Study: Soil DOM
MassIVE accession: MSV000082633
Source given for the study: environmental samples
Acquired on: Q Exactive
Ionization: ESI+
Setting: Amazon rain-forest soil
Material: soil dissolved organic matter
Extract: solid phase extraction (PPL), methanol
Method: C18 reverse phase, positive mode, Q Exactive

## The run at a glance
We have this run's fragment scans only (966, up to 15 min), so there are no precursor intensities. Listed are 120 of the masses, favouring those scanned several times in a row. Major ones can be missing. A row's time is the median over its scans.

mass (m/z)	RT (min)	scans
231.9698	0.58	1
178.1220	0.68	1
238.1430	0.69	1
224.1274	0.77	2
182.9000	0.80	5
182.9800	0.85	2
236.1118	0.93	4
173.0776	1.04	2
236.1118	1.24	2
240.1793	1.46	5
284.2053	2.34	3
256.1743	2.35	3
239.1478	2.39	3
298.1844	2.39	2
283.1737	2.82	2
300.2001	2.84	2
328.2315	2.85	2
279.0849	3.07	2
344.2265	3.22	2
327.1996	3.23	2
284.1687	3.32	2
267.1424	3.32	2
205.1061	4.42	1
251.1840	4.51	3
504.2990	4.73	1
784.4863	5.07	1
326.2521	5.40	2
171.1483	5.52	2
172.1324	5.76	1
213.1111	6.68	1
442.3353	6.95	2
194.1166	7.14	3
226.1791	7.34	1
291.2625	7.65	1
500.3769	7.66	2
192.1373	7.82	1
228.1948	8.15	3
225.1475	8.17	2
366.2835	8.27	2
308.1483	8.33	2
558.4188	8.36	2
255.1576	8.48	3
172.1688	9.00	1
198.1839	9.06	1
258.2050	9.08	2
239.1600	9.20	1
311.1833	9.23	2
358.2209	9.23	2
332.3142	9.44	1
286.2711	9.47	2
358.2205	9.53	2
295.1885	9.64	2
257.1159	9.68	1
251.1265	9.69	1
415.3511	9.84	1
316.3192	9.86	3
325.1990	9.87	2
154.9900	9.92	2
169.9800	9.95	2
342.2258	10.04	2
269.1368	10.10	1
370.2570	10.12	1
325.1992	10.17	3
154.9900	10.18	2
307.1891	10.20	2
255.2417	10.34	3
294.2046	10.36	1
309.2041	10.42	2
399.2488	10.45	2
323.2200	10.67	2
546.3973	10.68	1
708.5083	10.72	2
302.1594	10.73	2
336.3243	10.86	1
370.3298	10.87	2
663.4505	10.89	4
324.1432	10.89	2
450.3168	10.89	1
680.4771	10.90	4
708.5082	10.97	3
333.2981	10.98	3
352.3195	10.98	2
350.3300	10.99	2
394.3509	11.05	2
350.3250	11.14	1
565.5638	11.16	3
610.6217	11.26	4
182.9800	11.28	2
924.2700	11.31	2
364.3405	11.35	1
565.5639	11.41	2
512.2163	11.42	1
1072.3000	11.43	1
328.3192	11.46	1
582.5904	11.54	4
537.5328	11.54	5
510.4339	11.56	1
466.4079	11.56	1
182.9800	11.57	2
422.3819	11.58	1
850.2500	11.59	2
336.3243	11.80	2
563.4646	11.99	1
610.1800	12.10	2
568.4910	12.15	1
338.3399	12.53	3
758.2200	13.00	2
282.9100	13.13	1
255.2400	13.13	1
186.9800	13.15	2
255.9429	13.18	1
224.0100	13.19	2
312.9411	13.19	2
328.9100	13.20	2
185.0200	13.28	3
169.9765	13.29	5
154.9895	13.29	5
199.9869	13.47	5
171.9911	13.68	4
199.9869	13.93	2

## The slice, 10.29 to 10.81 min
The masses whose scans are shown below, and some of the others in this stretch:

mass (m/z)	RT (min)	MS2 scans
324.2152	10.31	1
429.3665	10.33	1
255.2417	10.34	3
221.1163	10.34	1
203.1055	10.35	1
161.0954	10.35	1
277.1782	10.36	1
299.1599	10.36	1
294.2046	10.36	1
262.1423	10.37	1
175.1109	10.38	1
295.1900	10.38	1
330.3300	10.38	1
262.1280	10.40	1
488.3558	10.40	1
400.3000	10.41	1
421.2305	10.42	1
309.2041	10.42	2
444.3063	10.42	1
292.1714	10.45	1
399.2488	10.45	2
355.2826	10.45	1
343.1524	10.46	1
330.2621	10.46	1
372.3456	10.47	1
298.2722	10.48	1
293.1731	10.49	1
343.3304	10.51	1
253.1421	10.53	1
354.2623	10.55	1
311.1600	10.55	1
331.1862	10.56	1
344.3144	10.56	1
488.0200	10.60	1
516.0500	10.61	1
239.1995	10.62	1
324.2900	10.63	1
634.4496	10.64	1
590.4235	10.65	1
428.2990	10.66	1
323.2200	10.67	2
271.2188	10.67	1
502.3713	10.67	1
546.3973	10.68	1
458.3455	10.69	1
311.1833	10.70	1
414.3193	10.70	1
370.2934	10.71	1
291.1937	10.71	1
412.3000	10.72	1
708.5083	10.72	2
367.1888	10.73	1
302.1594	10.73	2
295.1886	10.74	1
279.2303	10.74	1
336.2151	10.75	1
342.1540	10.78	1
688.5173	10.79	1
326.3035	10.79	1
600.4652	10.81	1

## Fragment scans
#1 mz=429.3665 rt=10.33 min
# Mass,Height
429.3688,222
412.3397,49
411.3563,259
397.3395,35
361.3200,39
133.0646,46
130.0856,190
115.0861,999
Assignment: Ion C24H49N2O4+, likely [M+H]+ of C24H48N2O4; structure open.
Structure candidates for C24H48N2O4 [M+H]+, most likely first: CCCCCCCCCCCCCCCCC(O)CC(=O)NC(CCCN)C(=O)O (in silico) (0.21) | not listed (0.79)
Peaks: m/z 115.0861 C5H11N2O+ | m/z 130.0856 C6H12NO2+ | m/z 133.0646 C9H9O+ | m/z 411.3563 C24H47N2O3+ | m/z 412.3397 C24H46NO4+ | m/z 429.3688 C24H49N2O4+ (precursor)

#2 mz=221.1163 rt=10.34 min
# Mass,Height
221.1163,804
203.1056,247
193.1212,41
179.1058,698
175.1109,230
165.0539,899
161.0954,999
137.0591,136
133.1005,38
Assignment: The ion is C13H17O3+.
Peaks: m/z 137.0591 C8H9O2+ | m/z 161.0954 C11H13O+ | m/z 165.0539 C9H9O3+ | m/z 175.1109 C12H15O+ | m/z 179.1058 C11H15O2+ | m/z 193.1212 C12H17O2+ | m/z 203.1056 C13H15O2+ | m/z 221.1163 C13H17O3+ (precursor)

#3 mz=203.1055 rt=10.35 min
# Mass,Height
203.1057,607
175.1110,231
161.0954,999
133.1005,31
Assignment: The ion is C13H15O2+.
Peaks: m/z 161.0954 C11H13O+ | m/z 175.1110 C12H15O+ | m/z 203.1057 C13H15O2+ (precursor)

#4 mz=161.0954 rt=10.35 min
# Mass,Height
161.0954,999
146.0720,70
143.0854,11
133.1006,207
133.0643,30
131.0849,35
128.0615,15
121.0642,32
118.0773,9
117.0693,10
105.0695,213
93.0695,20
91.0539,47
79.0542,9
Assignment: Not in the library, but it fragments like 4-Phenyl-3-buten-2-one (CC(=O)C=Cc1ccccc1) offset by +14.0157 = +CH2. Ion C11H13O+, neutral C11H12O. Likely change: one more CH2 (methylated form or homolog). The scaffold is a hypothesis.
Peaks: m/z 79.0542 C6H7+ | m/z 91.0539 C7H7+ | m/z 93.0695 C7H9+ | m/z 105.0695 C8H9+ | m/z 117.0693 C9H9+ | m/z 121.0642 C8H9O+ | m/z 131.0849 C10H11+ | m/z 133.1006 C10H13+ | m/z 143.0854 C11H11+ | m/z 146.0720 C10H10O+• | m/z 161.0954 C11H13O+ (precursor)

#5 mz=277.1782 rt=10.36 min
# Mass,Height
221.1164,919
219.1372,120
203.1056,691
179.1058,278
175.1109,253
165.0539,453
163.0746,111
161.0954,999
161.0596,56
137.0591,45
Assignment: The ion is C17H25O3+.
Peaks: m/z 137.0591 C8H9O2+ | m/z 161.0596 C10H9O2+ | m/z 161.0954 C11H13O+ | m/z 163.0746 C10H11O2+ | m/z 165.0539 C9H9O3+ | m/z 175.1109 C12H15O+ | m/z 179.1058 C11H15O2+ | m/z 203.1056 C13H15O2+ | m/z 219.1372 C14H19O2+ | m/z 221.1164 C13H17O3+

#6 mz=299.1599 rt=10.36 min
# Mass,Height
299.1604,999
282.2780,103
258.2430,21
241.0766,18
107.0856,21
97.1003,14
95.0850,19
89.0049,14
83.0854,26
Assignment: The ion is C17H24NaO3+. This ion alone may not settle the call.

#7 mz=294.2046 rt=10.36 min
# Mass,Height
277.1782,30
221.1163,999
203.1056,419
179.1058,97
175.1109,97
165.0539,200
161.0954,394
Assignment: The ion is C17H28NO3+.
Peaks: m/z 161.0954 C11H13O+ | m/z 165.0539 C9H9O3+ | m/z 175.1109 C12H15O+ | m/z 179.1058 C11H15O2+ | m/z 221.1163 C13H17O3+

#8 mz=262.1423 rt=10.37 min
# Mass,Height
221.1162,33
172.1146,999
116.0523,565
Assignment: The ion is C15H20NO3+. This ion alone may not settle the call. Some main peaks are unassigned, so the spectrum may be mixed.

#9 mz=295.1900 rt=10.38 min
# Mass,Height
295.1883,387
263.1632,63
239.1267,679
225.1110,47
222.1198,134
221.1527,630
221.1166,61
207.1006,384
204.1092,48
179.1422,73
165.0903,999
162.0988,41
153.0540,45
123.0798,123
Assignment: Ion C17H27O4+, likely [M+H]+ of C17H26O4; structure open.
Peaks: m/z 123.0798 C8H11O+ | m/z 153.0540 C8H9O3+ | m/z 165.0903 C10H13O2+ | m/z 179.1422 C12H19O+ | m/z 207.1006 C12H15O3+ | m/z 221.1166 C13H17O3+ | m/z 221.1527 C14H21O2+ | m/z 225.1110 C12H17O4+ | m/z 239.1267 C13H19O4+ | m/z 263.1632 C16H23O3+ | m/z 295.1883 C17H27O4+ (precursor)

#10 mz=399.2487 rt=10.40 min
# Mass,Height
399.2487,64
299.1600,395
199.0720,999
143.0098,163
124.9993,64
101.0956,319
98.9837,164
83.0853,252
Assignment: [M+H]+, C18H39O7P, C(CC)COCCOP(=O)(OCCOCCCC)OCCOCCCC, Tri(butoxyethyl)phosphate [level 2].
Peaks: m/z 83.0853 C6H11+ | m/z 98.9837 H4O4P+ | m/z 101.0956 C6H13O+ from *CCOCCCC | m/z 124.9993 C2H6O4P+ | m/z 143.0098 C2H8O5P+ | m/z 199.0720 C6H16O5P+ | m/z 299.1600 C12H28O6P+ from *OP(=O)(OCCOCCCC)OCCOCCCC | m/z 399.2487 C18H40O7P+ (precursor)

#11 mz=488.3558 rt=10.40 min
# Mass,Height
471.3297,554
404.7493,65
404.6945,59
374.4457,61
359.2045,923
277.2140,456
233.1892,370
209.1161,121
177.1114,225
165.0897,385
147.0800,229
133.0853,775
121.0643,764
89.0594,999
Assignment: Likely CC(C)(C)CC(C)(C)c1ccc(OCCOCCOCCOCCOCCOCCO)cc1 (C26H46O7, [M+NH4]+). Likely class: Benzene and substituted derivatives.
Structure candidates for C26H46O7 [M+NH4]+, most likely first: CC(C)(C)CC(C)(C)c1ccc(OCCOCCOCCOCCOCCOCCO)cc1 (0.77) | not listed (0.23)
Peaks: m/z 121.0643 C8H9O+ | m/z 147.0800 C10H11O+ | m/z 165.0897 C10H13O2+ | m/z 209.1161 C12H17O3+ | m/z 233.1892 C16H25O+ from *CCOc1ccc(C(C)(C)CC(C)(C)C)cc1 | m/z 359.2045 C18H31O7+ from *c1ccc(OCCOCCOCCOCCOCCOCCO)cc1 | m/z 471.3297 C26H47O7+

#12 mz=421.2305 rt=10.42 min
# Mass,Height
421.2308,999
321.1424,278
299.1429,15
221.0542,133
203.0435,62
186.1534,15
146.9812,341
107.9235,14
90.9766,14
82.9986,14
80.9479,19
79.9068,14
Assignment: Comes out with scan 10, and together they fit one molecule, C18H39O7P, as [M+H]+ there and [M+Na]+ here. The ion is then C18H39NaO7P+.
Structure candidates for C18H39O7P [M+Na]+, most likely first: Tri(butoxyethyl)phosphate, CCCCOCCOP(=O)(OCCOCCCC)OCCOCCCC (0.17) | not listed (0.83)
Peaks: m/z 146.9812 C2H5NaO4P+ | m/z 203.0435 C6H13NaO4P+ | m/z 221.0542 C6H15NaO5P+ | m/z 321.1424 C12H27NaO6P+ | m/z 421.2308 C18H39NaO7P+ (precursor)

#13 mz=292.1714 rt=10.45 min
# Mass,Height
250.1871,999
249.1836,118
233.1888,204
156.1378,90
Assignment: Best ion formula, uncertain: C17H26NOS+. This ion alone may not settle the call. Some main peaks are unassigned, so the spectrum may be mixed.

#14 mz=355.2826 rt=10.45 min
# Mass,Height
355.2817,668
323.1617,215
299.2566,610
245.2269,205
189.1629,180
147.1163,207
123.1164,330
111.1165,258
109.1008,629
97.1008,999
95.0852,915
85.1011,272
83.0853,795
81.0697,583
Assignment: The ion is C21H39O4+.
Peaks: m/z 81.0697 C6H9+ | m/z 83.0853 C6H11+ | m/z 85.1011 C6H13+ | m/z 95.0852 C7H11+ | m/z 97.1008 C7H13+ | m/z 109.1008 C8H13+ | m/z 111.1165 C8H15+ | m/z 123.1164 C9H15+ | m/z 147.1163 C11H15+ | m/z 189.1629 C14H21+ | m/z 299.2566 C18H35O3+ | m/z 355.2817 C21H39O4+ (precursor)

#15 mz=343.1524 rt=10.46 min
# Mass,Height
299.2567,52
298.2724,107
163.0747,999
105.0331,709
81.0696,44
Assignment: The ion is C20H23O5+.
Peaks: m/z 81.0696 C6H9+ | m/z 105.0331 C7H5O+ | m/z 163.0747 C10H11O2+

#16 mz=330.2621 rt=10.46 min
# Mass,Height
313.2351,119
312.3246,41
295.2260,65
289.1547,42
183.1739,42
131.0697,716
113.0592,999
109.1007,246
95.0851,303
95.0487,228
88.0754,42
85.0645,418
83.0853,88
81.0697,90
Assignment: The ion is C18H36NO4+.
Peaks: m/z 81.0697 C6H9+ | m/z 83.0853 C6H11+ | m/z 85.0645 C5H9O+ | m/z 95.0487 C6H7O+ | m/z 95.0851 C7H11+ | m/z 109.1007 C8H13+ | m/z 113.0592 C6H9O2+ | m/z 131.0697 C6H11O3+ | m/z 183.1739 C12H23O+ | m/z 295.2260 C18H31O3+ | m/z 313.2351 C18H33O4+

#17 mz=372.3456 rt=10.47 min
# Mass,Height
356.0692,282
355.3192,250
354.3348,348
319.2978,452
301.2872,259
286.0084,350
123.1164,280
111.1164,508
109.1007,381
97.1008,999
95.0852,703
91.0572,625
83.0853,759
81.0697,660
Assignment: The ion is C22H46NO3+.
Peaks: m/z 81.0697 C6H9+ | m/z 83.0853 C6H11+ | m/z 95.0852 C7H11+ | m/z 97.1008 C7H13+ | m/z 109.1007 C8H13+ | m/z 111.1164 C8H15+ | m/z 123.1164 C9H15+ | m/z 301.2872 C22H37+ | m/z 319.2978 C22H39O+ | m/z 354.3348 C22H44NO2+ | m/z 355.3192 C22H43O3+

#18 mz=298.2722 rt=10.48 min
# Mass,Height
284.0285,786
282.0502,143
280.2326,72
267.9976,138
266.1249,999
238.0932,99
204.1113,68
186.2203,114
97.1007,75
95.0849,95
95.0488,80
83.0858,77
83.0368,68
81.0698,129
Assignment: The ion is C18H36NO2+. This scan alone may not settle the call.

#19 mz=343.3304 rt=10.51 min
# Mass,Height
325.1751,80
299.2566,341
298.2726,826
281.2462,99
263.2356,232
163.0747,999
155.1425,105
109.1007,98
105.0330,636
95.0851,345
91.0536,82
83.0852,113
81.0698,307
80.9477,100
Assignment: Best ion formula, uncertain: C20H43N2O2+. This spectrum alone may not be enough to confirm it.

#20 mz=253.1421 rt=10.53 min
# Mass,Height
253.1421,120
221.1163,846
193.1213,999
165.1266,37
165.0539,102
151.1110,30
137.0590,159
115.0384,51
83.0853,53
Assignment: The ion is C14H21O4+.
Peaks: m/z 83.0853 C6H11+ | m/z 115.0384 C5H7O3+ | m/z 137.0590 C8H9O2+ | m/z 165.0539 C9H9O3+ | m/z 193.1213 C12H17O2+ | m/z 221.1163 C13H17O3+ | m/z 253.1421 C14H21O4+ (precursor)

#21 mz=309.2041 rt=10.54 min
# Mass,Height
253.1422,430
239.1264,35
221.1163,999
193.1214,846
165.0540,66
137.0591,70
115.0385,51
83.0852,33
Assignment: Ion C18H29O4+, likely [M+H]+ of C18H28O4; structure open.
Peaks: m/z 115.0385 C5H7O3+ | m/z 137.0591 C8H9O2+ | m/z 165.0540 C9H9O3+ | m/z 193.1214 C12H17O2+ | m/z 221.1163 C13H17O3+ | m/z 253.1422 C14H21O4+

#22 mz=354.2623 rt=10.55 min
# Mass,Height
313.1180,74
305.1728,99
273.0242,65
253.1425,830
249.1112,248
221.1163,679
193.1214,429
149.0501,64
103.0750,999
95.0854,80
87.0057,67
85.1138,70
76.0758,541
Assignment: Best ion formula, uncertain: C20H36NO4+.
Peaks: m/z 76.0758 C3H10NO+ | m/z 95.0854 C7H11+ | m/z 103.0750 C5H11O2+ | m/z 193.1214 C12H17O2+ | m/z 253.1425 C14H21O4+

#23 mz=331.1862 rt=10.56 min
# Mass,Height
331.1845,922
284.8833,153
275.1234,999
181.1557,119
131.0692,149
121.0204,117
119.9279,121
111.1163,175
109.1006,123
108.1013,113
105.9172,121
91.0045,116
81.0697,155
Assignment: Best ion formula, uncertain: C18H28NaO4+.
Peaks: m/z 81.0697 C6H9+ | m/z 109.1006 C8H13+ | m/z 111.1163 C8H15+ | m/z 131.0692 C6H11O3+ | m/z 181.1557 C10H22NaO+ | m/z 275.1234 C14H20NaO4+ | m/z 331.1845 C18H28NaO4+ (precursor)

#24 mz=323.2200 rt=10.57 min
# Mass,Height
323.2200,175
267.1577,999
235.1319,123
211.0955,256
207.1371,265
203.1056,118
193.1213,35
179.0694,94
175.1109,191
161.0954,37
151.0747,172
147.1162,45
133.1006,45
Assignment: Ion C19H31O4+, likely [M+H]+ of C19H30O4; structure open.
Peaks: m/z 133.1006 C10H13+ | m/z 147.1162 C11H15+ | m/z 151.0747 C9H11O2+ | m/z 175.1109 C12H15O+ | m/z 179.0694 C10H11O3+ | m/z 207.1371 C13H19O2+ | m/z 211.0955 C11H15O4+ | m/z 235.1319 C14H19O3+ | m/z 267.1577 C15H23O4+ | m/z 323.2200 C19H31O4+ (precursor)

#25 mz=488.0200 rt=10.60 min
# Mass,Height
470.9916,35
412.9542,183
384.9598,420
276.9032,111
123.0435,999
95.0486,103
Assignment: Fragments with one fitting formula: 123.0435 C7H7O2+, 95.0486 C6H7O+.

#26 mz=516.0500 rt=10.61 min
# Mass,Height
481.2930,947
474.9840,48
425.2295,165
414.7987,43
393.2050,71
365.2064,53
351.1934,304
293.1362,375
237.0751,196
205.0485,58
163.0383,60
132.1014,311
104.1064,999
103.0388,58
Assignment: Fragments with one fitting formula: 132.1014 C6H14NO2+, 104.1064 C5H14NO+, 103.0388 C4H7O3+. Commonly read as 104.1064 (choline), though other structures fit.

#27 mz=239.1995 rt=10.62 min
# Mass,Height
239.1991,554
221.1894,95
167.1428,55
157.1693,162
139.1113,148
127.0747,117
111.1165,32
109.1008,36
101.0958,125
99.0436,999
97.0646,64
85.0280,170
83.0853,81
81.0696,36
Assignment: The ion is C15H27O2+.
Peaks: m/z 83.0853 C6H11+ | m/z 85.0280 C4H5O2+ | m/z 97.0646 C6H9O+ | m/z 99.0436 C5H7O2+ | m/z 101.0958 C6H13O+ | m/z 127.0747 C7H11O2+ | m/z 139.1113 C9H15O+ | m/z 167.1428 C11H19O+ | m/z 221.1894 C15H25O+ | m/z 239.1991 C15H27O2+ (precursor)

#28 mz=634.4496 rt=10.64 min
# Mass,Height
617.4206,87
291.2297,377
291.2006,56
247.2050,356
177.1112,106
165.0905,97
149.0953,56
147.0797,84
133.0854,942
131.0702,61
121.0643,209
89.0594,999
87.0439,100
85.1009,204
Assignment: [M+NH4]+ of C33H60O10; best candidate, uncertain: Nonoxynol-9, CCCCCCCCCc1ccc(OCCOCCOCCOCCOCCOCCOCCOCCOCCO)cc1.
Structure candidates for C33H60O10 [M+NH4]+, most likely first: Nonoxynol-9, CCCCCCCCCc1ccc(OCCOCCOCCOCCOCCOCCOCCOCCOCCO)cc1 (0.52) | CCCCCCC(C)(C)c1ccc(OCCOCCOCCOCCOCCOCCOCCOCCOCCO)cc1 (0.08) | CCC(C)CC(C)(CC)c1ccc(OCCOCCOCCOCCOCCOCCOCCOCCOCCO)cc1 (0.06) | CCC(C)CCC(CC)c1ccc(OCCOCCOCCOCCOCCOCCOCCOCCOCCO)cc1 (0.06) | not listed (0.28)
Peaks: m/z 85.1009 C6H13+ | m/z 87.0439 C4H7O2+ | m/z 89.0594 C4H9O2+ | m/z 121.0643 C8H9O+ | m/z 131.0702 C6H11O3+ | m/z 133.0854 C6H13O3+ | m/z 147.0797 C10H11O+ | m/z 149.0953 C10H13O+ | m/z 165.0905 C10H13O2+ | m/z 177.1112 C8H17O4+ | m/z 247.2050 C17H27O+ | m/z 291.2297 C19H31O2+

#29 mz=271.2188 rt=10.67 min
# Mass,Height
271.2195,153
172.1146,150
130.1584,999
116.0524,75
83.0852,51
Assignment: Ion C15H31N2S+, likely [M+H]+ of C15H30N2S; structure open.
Structure candidates for C15H30N2S [M+H]+, most likely first: 1,1-dibutyl-3-cyclohexylthiourea, CCCCN(CCCC)C(=S)NC1CCCCC1 (0.36) | 3-cyclohexyl-1,1-bis(2-methylpropyl)thiourea, CC(C)CN(CC(C)C)C(=S)NC1CCCCC1 (0.15) | not listed (0.49)
Peaks: m/z 83.0852 C6H11+ | m/z 116.0524 C5H10NS+ | m/z 130.1584 C8H20N+ | m/z 172.1146 C9H18NS+ | m/z 271.2195 C15H31N2S+ (precursor)

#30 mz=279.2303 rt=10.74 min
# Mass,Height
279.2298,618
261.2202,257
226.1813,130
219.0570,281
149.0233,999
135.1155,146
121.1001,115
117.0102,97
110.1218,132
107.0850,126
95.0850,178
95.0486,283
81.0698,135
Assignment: Best ion formula, uncertain: C18H31O2+.

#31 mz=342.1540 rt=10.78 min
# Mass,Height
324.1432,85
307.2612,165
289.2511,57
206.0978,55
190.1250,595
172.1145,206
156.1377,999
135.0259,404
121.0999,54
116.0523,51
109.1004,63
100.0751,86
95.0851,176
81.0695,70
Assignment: Best ion formula, uncertain: C17H28NO2S2+.
Peaks: m/z 81.0695 C6H9+ | m/z 95.0851 C7H11+ | m/z 100.0751 C5H10NO+ | m/z 109.1004 C8H13+ | m/z 116.0523 C5H10NS+ | m/z 121.0999 C9H13+ | m/z 135.0259 C8H7S+ | m/z 156.1377 C9H18NO+ | m/z 172.1145 C9H18NS+ | m/z 190.1250 C9H20NOS+ | m/z 324.1432 C17H26NOS2+

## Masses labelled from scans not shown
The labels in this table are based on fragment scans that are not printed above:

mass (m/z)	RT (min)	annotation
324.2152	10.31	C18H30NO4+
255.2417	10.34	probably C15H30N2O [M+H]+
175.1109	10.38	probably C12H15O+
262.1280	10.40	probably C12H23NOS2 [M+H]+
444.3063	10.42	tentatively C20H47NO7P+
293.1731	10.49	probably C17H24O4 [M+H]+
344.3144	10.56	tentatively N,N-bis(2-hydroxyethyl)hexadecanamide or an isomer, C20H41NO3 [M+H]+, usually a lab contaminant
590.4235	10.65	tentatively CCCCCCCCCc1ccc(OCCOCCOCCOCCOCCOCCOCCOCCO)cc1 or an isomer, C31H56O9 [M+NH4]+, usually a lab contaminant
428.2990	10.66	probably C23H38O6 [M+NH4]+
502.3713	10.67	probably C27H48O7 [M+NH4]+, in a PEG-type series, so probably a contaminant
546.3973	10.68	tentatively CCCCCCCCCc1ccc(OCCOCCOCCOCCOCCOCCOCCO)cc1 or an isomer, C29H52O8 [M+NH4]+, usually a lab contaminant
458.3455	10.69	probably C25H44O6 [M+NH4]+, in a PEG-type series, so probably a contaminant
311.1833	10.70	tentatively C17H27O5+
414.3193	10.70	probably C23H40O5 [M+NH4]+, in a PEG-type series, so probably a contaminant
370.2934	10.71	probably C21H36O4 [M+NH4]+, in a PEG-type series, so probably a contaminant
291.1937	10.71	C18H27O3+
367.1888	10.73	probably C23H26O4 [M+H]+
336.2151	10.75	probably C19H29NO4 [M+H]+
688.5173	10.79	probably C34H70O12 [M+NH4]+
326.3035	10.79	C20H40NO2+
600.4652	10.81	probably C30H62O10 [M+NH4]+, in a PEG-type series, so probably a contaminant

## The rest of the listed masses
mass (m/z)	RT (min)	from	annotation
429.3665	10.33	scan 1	probably C24H48N2O4 [M+H]+
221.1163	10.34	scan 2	C13H17O3+
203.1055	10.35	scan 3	C13H15O2+
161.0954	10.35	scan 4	C11H13O+
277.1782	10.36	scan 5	C17H25O3+
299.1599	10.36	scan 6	probably C17H24NaO3+
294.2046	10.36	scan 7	C17H28NO3+
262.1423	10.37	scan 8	probably C15H20NO3+ (the spectrum may be mixed)
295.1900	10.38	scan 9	probably C17H26O4 [M+H]+
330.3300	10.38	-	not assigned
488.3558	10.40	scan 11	likely CC(C)(C)CC(C)(C)c1ccc(OCCOCCOCCOCCOCCOCCO)cc1, C26H46O7 [M+NH4]+, usually a lab contaminant
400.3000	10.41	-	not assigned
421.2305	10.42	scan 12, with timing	probably [M+Na]+ of the molecule that gives 399.2488 (putatively Tri(butoxyethyl)phosphate), usually a lab contaminant
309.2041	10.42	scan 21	probably C18H28O4 [M+H]+
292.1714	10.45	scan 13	tentatively C17H26NOS+ (the spectrum may be mixed)
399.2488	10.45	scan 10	putatively Tri(butoxyethyl)phosphate, C18H39O7P [M+H]+, usually a lab contaminant
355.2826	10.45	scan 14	C21H39O4+
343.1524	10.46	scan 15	C20H23O5+
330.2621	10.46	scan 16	C18H36NO4+
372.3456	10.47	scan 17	C22H46NO3+
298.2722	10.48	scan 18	probably C18H36NO2+
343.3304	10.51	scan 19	tentatively C20H43N2O2+
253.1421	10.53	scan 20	C14H21O4+
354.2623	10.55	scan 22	tentatively C20H36NO4+
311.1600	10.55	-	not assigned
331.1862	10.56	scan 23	tentatively C18H28NaO4+
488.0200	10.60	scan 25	not assigned
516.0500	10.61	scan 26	not assigned
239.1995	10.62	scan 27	C15H27O2+
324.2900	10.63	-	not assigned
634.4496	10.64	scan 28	tentatively Nonoxynol-9, C33H60O10 [M+NH4]+, usually a lab contaminant
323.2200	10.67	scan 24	probably C19H30O4 [M+H]+
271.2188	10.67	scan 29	probably C15H30N2S [M+H]+
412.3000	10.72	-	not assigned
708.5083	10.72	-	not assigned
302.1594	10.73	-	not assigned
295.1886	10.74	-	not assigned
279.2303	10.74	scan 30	tentatively C18H31O2+
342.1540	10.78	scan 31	tentatively C17H28NO2S2+

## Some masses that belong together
- At 10.45 min, 2 masses probably come from one molecule, putatively Tri(butoxyethyl)phosphate (C18H39O7P), usually a lab contaminant: 399.2488 [M+H]+ and 421.2305 [M+Na]+.